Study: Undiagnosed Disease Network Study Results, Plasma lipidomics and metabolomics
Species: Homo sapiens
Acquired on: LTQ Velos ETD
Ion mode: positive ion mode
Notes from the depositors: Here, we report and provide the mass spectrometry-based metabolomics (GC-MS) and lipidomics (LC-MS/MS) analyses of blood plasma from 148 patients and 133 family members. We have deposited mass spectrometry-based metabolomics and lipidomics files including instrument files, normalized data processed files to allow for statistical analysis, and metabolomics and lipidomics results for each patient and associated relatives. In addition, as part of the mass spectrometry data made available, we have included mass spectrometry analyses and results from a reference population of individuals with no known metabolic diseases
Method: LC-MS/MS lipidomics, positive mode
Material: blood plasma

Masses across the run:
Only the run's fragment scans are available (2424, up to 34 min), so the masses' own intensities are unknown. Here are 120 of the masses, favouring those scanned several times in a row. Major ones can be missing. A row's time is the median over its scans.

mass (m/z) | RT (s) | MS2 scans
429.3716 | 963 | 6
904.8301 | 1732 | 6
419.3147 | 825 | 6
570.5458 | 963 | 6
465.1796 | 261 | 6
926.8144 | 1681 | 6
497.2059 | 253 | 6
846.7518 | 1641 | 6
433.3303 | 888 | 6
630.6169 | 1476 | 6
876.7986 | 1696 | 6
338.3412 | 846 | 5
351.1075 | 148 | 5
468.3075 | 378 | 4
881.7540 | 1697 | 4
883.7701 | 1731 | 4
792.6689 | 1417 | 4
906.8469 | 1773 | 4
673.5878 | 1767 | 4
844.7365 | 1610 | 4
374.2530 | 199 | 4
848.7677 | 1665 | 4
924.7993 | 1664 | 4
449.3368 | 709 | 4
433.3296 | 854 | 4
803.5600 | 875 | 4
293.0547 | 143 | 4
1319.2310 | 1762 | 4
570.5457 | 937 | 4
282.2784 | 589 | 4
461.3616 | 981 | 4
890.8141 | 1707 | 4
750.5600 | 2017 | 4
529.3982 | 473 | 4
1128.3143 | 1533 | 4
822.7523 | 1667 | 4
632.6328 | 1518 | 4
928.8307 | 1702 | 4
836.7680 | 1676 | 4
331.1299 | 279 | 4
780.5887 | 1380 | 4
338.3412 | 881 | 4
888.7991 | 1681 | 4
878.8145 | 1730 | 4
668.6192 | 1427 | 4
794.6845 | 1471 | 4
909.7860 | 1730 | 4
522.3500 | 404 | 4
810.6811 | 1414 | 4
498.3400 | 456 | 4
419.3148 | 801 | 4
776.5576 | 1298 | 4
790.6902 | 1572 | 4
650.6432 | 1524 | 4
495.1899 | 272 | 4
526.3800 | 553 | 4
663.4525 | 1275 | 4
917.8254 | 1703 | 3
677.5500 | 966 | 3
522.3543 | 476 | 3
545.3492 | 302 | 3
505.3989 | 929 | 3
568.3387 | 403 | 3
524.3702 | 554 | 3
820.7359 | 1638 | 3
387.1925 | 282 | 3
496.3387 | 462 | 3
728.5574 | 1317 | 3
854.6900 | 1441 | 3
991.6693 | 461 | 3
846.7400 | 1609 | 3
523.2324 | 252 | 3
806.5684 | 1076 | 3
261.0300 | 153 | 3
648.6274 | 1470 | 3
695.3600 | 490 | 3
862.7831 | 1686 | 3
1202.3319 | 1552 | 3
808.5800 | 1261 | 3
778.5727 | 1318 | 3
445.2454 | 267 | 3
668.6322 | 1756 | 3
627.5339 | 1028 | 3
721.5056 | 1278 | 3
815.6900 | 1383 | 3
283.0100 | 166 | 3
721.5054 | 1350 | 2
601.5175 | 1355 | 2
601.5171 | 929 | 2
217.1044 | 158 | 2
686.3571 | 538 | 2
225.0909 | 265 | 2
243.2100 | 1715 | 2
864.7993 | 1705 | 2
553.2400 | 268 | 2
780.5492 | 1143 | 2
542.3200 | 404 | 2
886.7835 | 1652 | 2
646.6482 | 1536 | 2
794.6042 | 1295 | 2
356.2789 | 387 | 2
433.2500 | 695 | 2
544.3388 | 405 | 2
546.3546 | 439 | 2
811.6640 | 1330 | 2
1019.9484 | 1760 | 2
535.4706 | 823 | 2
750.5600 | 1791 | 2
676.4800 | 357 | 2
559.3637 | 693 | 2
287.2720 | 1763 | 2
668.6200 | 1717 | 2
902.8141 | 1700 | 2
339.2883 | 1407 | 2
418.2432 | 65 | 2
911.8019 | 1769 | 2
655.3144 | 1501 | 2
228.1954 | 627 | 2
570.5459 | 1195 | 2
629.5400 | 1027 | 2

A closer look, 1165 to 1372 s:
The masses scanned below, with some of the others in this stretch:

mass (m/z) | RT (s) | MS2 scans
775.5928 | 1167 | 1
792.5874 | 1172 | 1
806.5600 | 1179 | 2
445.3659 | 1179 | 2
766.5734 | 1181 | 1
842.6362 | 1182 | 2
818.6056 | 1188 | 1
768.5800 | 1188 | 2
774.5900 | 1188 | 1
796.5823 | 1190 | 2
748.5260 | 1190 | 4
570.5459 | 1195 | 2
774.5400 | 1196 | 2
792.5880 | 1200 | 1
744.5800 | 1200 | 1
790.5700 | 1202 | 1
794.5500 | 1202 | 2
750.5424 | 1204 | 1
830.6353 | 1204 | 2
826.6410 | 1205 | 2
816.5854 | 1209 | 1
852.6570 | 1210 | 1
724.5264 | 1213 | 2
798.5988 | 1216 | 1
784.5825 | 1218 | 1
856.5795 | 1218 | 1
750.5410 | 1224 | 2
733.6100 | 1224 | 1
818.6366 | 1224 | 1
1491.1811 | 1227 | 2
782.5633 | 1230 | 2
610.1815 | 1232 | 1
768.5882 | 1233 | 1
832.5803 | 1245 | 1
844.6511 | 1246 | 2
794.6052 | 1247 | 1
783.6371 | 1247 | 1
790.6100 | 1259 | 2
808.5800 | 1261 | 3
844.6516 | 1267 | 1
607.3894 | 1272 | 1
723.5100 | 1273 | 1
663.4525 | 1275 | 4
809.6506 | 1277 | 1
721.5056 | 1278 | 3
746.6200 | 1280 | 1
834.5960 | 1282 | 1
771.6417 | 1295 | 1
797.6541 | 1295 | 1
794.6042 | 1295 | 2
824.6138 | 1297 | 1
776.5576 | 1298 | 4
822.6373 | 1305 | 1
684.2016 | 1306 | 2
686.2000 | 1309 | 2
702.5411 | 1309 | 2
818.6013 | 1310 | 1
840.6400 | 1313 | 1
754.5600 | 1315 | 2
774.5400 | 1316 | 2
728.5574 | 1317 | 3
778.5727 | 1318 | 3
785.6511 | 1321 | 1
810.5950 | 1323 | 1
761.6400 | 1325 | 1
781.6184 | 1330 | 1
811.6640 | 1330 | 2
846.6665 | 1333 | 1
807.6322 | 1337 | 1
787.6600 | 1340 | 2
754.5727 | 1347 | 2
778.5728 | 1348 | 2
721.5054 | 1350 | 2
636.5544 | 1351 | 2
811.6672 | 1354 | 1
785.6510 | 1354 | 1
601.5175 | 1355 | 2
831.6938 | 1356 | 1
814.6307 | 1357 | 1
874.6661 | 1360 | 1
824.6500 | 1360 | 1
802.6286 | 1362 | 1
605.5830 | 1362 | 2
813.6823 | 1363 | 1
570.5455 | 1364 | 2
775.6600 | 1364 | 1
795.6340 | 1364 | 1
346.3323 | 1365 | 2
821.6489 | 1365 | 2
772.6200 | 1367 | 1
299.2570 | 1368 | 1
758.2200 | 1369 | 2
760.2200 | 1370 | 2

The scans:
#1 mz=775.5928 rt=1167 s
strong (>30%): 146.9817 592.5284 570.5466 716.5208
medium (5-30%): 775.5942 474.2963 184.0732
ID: Tentative composition C42H84N2O8P+. A better scan would help confirm this. (p = 0.73).
Peak formulas, by exact mass: 775.5942 precursor; 716.5208 C39H75NO8P+; 592.5284 C37H70NO4+; 570.5466 C35H72NO4+; 474.2963 C24H45NO6P+; 184.0732 C5H15NO4P+

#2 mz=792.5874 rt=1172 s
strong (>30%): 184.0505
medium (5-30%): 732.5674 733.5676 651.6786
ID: Tentative composition C46H83NO7P+. A better scan would help confirm this.

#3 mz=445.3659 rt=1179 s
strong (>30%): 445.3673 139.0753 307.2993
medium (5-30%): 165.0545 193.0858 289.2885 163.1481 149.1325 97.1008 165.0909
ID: The ion is C29H49O3+. (p = 0.91).
Peak formulas, by exact mass: 445.3673 precursor; 307.2993 C21H39O+; 289.2885 C21H37+; 193.0858 C11H13O3+; 165.0909 C10H13O2+; 165.0545 C9H9O3+; 163.1481 C12H19+; 149.1325 C11H17+; 139.0753 C8H11O2+; 97.1008 C7H13+

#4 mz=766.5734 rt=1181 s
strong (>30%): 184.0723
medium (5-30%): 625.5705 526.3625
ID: ether phosphatidylcholine; PC O-36:5; C44H80NO7P; [M+H]+. Only the total of carbons and double bonds is known.
Peak formulas, by exact mass: 526.3625 C29H53NO5P+; 184.0723 C5H15NO4P+

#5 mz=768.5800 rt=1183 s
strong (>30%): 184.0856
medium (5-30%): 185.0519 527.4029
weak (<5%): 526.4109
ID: A weak lead: PC 36:3, C44H82NO8P, [M+H-H2O]+. The selected precursor is its M+2 isotope peak. (p = 0.50)

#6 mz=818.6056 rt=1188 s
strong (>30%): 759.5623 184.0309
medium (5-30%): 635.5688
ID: Tentative composition C48H85NO7P+. A better scan would help confirm this.

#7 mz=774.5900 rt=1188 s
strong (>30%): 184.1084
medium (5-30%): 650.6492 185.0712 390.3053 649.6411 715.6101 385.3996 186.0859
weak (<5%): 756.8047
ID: Tentative composition C43H83NO8P+. The selected precursor is its M+2 isotope peak. (p = 0.74)

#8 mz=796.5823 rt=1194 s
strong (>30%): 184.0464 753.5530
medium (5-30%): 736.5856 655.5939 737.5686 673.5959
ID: Tentative composition C45H83NO8P+. A better scan would help confirm this.

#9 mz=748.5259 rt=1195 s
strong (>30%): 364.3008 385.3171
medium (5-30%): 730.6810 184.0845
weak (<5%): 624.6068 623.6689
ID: A weak lead: PE 38:5, C43H76NO8P, [M+H-H2O]+. A better scan would help confirm this. (p = 0.67).
Peak formulas, by exact mass: 364.3008 C26H38N+

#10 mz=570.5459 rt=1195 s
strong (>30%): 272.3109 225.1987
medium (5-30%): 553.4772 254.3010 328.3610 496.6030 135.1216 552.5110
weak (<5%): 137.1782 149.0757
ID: Tentative composition C35H72NO4+. A better scan would help confirm this.

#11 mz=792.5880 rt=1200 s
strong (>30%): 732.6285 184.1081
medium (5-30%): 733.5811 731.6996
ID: Tentative composition C46H83NO7P+. A better scan would help confirm this. Some main peaks are unassigned, so the spectrum may be mixed.

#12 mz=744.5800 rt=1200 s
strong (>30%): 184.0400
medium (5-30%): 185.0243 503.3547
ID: A weak lead: PC O-34:3, C42H80NO7P, [M+H]+. The selected precursor is its M+2 isotope peak. (p = 0.60)

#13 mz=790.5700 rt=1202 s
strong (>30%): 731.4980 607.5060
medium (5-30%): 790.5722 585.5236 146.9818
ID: C44H82NNaO7P+; most likely C44H82NO7P as [M+Na]+. No structure assigned. (p = 0.77). Likely class: Glycerophospholipids.
Peak formulas, by exact mass: 790.5722 precursor; 731.4980 C41H73NaO7P+; 585.5236 C39H69O3+; 146.9818 C2H5NaO4P+

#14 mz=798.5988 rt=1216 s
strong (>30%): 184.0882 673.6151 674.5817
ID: Tentative composition C45H85NO8P+.
Peak formulas, by exact mass: 674.5817 C39H81NO5P+; 673.6151 C44H81O4+

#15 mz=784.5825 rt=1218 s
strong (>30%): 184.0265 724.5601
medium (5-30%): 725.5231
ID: The ion is C44H83NO8P+. A better scan would help confirm this. Some main peaks are unassigned, so the spectrum may be mixed.

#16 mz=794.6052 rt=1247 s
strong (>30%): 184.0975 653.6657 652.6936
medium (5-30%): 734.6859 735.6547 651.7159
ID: The ion is C46H85NO7P+. A better scan would help confirm this. Some main peaks are unassigned, so the spectrum may be mixed.

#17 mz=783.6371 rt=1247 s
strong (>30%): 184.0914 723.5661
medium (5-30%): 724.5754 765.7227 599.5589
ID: Tentative composition C45H88N2O6P+. A better scan would help confirm this. Some main peaks are unassigned, so the spectrum may be mixed.

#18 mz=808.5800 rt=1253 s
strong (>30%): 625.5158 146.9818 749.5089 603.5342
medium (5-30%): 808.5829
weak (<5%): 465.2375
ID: Tentative composition C44H84NNaO8P+. (p = 0.64). Likely class: Glycerophospholipids.
Peak formulas, by exact mass: 808.5829 precursor; 749.5089 C41H75NaO8P+; 465.2375 C23H39NaO6P+; 146.9818 C2H5NaO4P+

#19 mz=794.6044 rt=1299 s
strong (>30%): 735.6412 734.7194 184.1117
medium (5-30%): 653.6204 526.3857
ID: Tentative composition C44H86NNaO7P+. A better scan would help confirm this.

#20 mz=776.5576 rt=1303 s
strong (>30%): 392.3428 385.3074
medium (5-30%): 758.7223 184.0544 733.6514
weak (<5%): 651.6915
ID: Tentative composition C45H79NO7P+.

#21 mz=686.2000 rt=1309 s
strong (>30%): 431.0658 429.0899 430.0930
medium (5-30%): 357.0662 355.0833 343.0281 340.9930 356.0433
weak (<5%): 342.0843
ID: Likely siloxane background ion. A better scan would help confirm this. (p = 0.93)

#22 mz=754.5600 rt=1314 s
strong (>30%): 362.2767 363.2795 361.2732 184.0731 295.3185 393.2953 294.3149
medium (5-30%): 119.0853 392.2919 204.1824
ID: Small ions: 119.0853 C9H11+. No confident formula. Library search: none.

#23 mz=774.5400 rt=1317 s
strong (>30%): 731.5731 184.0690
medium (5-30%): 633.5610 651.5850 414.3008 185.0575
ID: Tentative composition C45H77NO7P+. A better scan would help confirm this.

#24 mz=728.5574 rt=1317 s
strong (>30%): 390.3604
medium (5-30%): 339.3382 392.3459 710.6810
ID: The ion is C41H79NO7P+. (p = 0.94) Likely class: Glycerophospholipids. A better scan would help confirm this.

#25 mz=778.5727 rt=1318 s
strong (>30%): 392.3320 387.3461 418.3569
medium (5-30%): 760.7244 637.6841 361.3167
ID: Tentative composition C45H81NO7P+.
Peak formulas, by exact mass: 392.3320 C28H42N+; 387.3461 C23H47O4+

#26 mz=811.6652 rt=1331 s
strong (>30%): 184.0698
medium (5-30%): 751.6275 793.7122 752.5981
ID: Tentative composition C47H92N2O6P+.

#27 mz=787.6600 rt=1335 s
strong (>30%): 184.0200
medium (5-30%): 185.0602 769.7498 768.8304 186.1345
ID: Tentative composition C45H90N2O6P+. The selected precursor is its M+2 isotope peak.

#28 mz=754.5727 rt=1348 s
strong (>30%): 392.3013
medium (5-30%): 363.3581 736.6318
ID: The ion is C43H81NO7P+. A better scan would help confirm this.

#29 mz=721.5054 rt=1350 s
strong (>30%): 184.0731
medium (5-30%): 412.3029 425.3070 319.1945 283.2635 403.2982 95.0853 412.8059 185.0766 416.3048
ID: Small ions: 95.0853 C7H11+. No confident formula. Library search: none.

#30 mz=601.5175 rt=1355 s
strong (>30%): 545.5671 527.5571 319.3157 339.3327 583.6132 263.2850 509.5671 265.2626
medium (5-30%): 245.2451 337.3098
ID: Tentative composition C39H69O4+. A better scan would help confirm this.

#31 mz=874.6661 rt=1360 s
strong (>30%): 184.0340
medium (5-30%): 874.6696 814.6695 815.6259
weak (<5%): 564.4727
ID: The ion is C52H93NO7P+. A better scan would help confirm this. Some main peaks are unassigned, so the spectrum may be mixed.

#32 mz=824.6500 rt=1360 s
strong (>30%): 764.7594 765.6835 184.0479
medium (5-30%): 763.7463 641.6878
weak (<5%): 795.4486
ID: Tentative composition C48H91NO7P+. A better scan would help confirm this.

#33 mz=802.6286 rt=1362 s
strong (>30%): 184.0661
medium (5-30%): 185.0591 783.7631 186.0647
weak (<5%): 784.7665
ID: Tentative composition C45H89NO8P+. A better scan would help confirm this.

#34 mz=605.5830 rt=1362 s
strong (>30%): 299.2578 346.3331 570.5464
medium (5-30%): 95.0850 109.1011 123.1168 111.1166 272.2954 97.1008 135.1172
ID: Likely inorganic or metal-containing ion. A better scan would help confirm this. (p = 0.78)

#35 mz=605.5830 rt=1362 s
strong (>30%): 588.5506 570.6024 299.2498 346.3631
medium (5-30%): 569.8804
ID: Likely inorganic or metal-containing ion. (p = 0.80)

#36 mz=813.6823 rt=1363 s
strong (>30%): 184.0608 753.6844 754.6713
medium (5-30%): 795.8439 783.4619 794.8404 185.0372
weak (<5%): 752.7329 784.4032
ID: Tentative composition C47H94N2O6P+.

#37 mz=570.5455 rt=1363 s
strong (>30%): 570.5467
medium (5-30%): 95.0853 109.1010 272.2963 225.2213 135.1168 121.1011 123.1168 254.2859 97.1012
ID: Small ions: 135.1168 C10H15+, 123.1168 C9H15+, 121.1011 C9H13+, 109.1010 C8H13+, 97.1012 C7H13+, 95.0853 C7H11+. No confident formula. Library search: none.

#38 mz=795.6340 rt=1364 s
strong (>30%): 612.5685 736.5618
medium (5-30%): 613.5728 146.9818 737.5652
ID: C44H89N2NaO6P+; most likely C44H89N2O6P as [M+Na]+. No structure assigned. (p = 0.78). Likely class: Sphingolipids.
Peak formulas, by exact mass: 736.5618 C41H80NNaO6P+; 146.9818 C2H5NaO4P+

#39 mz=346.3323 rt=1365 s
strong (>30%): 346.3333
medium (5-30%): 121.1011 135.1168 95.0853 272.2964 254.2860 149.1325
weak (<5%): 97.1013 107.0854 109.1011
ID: Small ions: 135.1168 C10H15+, 121.1011 C9H13+, 109.1011 C8H13+, 107.0854 C8H11+, 97.1013 C7H13+, 95.0853 C7H11+. Tentative formulas, best first: C20H44NO3+, score 0.22. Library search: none.

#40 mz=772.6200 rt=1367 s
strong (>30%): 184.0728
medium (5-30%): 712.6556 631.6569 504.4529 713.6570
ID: [M+H]+ of PC O-36:2, C44H86NO7P (rule-based lipid annotation). Sum composition; the individual chains are not resolved.
Peak formulas, by exact mass: 504.4529 C29H63NO3P+; 184.0728 C5H15NO4P+

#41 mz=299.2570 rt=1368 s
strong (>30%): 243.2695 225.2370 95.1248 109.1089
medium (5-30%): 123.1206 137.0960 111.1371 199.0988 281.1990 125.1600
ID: Tentative composition C18H35O3+. A better scan would help confirm this.

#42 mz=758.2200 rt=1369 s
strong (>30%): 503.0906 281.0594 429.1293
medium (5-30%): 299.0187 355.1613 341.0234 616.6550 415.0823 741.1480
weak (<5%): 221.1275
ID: Likely siloxane background ion. A better scan would help confirm this. (p = 0.93)

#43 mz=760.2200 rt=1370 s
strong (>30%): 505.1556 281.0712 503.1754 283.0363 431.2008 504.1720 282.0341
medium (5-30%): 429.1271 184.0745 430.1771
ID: Likely siloxane background ion. A better scan would help confirm this. (p = 0.93)

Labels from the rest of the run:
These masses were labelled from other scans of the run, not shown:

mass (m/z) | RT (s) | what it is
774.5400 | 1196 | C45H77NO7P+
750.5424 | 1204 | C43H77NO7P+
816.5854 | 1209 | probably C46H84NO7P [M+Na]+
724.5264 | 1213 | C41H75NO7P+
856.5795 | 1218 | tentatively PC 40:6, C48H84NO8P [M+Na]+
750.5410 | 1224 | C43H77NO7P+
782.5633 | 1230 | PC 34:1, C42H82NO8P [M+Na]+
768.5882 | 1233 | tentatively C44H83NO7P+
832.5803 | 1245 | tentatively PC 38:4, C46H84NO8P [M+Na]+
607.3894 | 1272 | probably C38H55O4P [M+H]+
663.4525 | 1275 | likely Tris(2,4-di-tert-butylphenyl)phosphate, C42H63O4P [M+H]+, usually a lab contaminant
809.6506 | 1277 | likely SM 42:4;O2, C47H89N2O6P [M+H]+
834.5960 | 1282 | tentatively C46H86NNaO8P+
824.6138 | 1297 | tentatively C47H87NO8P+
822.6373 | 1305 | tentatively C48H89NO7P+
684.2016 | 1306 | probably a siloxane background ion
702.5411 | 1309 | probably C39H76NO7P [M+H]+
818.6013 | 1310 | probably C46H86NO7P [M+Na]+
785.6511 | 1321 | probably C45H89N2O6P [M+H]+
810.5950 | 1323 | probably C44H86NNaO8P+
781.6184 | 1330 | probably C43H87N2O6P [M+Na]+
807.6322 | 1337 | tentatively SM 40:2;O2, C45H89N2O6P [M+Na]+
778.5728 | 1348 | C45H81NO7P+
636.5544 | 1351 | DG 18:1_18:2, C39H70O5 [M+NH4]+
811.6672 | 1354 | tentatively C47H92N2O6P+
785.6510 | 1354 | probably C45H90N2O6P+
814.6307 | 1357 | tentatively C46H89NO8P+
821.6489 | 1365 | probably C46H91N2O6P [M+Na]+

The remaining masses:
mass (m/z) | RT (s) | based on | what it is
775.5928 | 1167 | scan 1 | tentatively C42H84N2O8P+
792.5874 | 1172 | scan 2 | tentatively C46H83NO7P+
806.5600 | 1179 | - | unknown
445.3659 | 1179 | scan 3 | C29H49O3+
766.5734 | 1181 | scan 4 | PC O-36:5, C44H80NO7P [M+H]+
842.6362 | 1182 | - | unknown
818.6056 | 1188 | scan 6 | tentatively C48H85NO7P+
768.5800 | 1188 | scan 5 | perhaps an isotope peak of C44H81NO7P+
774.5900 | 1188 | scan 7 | perhaps an isotope peak of C43H83NO8P+
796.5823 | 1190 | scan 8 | tentatively C45H83NO8P+
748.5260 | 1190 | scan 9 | tentatively PE 38:5, C43H76NO8P [M+H-H2O]+
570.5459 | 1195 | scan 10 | tentatively C35H72NO4+
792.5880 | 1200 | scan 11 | tentatively C46H83NO7P+ (the spectrum may be mixed)
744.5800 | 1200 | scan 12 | perhaps an isotope peak of C42H81NO7P+
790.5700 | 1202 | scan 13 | probably C44H82NO7P [M+Na]+
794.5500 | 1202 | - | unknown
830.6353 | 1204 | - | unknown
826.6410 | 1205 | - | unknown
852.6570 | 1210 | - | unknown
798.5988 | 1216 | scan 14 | tentatively C45H85NO8P+
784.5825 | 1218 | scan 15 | probably C44H83NO8P+ (the spectrum may be mixed)
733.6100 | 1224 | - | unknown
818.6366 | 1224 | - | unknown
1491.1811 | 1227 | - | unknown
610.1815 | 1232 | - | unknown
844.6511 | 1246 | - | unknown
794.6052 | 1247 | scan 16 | probably C46H85NO7P+ (the spectrum may be mixed)
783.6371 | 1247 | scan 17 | tentatively C45H88N2O6P+ (the spectrum may be mixed)
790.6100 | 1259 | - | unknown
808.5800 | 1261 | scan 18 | tentatively C44H84NNaO8P+
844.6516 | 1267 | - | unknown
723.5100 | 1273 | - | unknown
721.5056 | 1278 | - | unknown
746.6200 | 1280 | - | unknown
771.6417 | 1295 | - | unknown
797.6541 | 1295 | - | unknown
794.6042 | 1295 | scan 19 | tentatively C44H86NNaO7P+
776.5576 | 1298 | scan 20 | tentatively C45H79NO7P+
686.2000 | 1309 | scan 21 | probably a siloxane background ion
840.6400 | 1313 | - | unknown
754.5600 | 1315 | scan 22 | unknown
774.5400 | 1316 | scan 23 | tentatively C45H77NO7P+
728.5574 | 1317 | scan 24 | probably C41H79NO7P+
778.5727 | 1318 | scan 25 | tentatively C45H81NO7P+
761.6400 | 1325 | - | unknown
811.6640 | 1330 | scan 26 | tentatively C47H92N2O6P+
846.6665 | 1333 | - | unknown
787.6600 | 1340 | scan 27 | perhaps an isotope peak of C45H90N2O6P+
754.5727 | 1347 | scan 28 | probably C43H81NO7P+
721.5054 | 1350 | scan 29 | unknown
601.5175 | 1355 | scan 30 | tentatively C39H69O4+
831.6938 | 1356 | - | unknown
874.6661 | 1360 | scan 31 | probably C52H93NO7P+ (the spectrum may be mixed)
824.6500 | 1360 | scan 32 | tentatively C48H91NO7P+
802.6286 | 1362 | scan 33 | tentatively C45H89NO8P+
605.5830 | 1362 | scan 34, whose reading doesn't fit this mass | unknown
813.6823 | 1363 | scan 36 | tentatively C47H94N2O6P+
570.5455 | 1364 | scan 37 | unknown
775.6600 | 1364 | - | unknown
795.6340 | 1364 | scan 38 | probably C44H89N2O6P [M+Na]+
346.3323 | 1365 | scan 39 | unknown
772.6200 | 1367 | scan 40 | PC O-36:2, C44H86NO7P [M+H]+
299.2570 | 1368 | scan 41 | tentatively C18H35O3+
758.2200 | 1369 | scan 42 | probably a siloxane background ion
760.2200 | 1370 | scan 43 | probably a siloxane background ion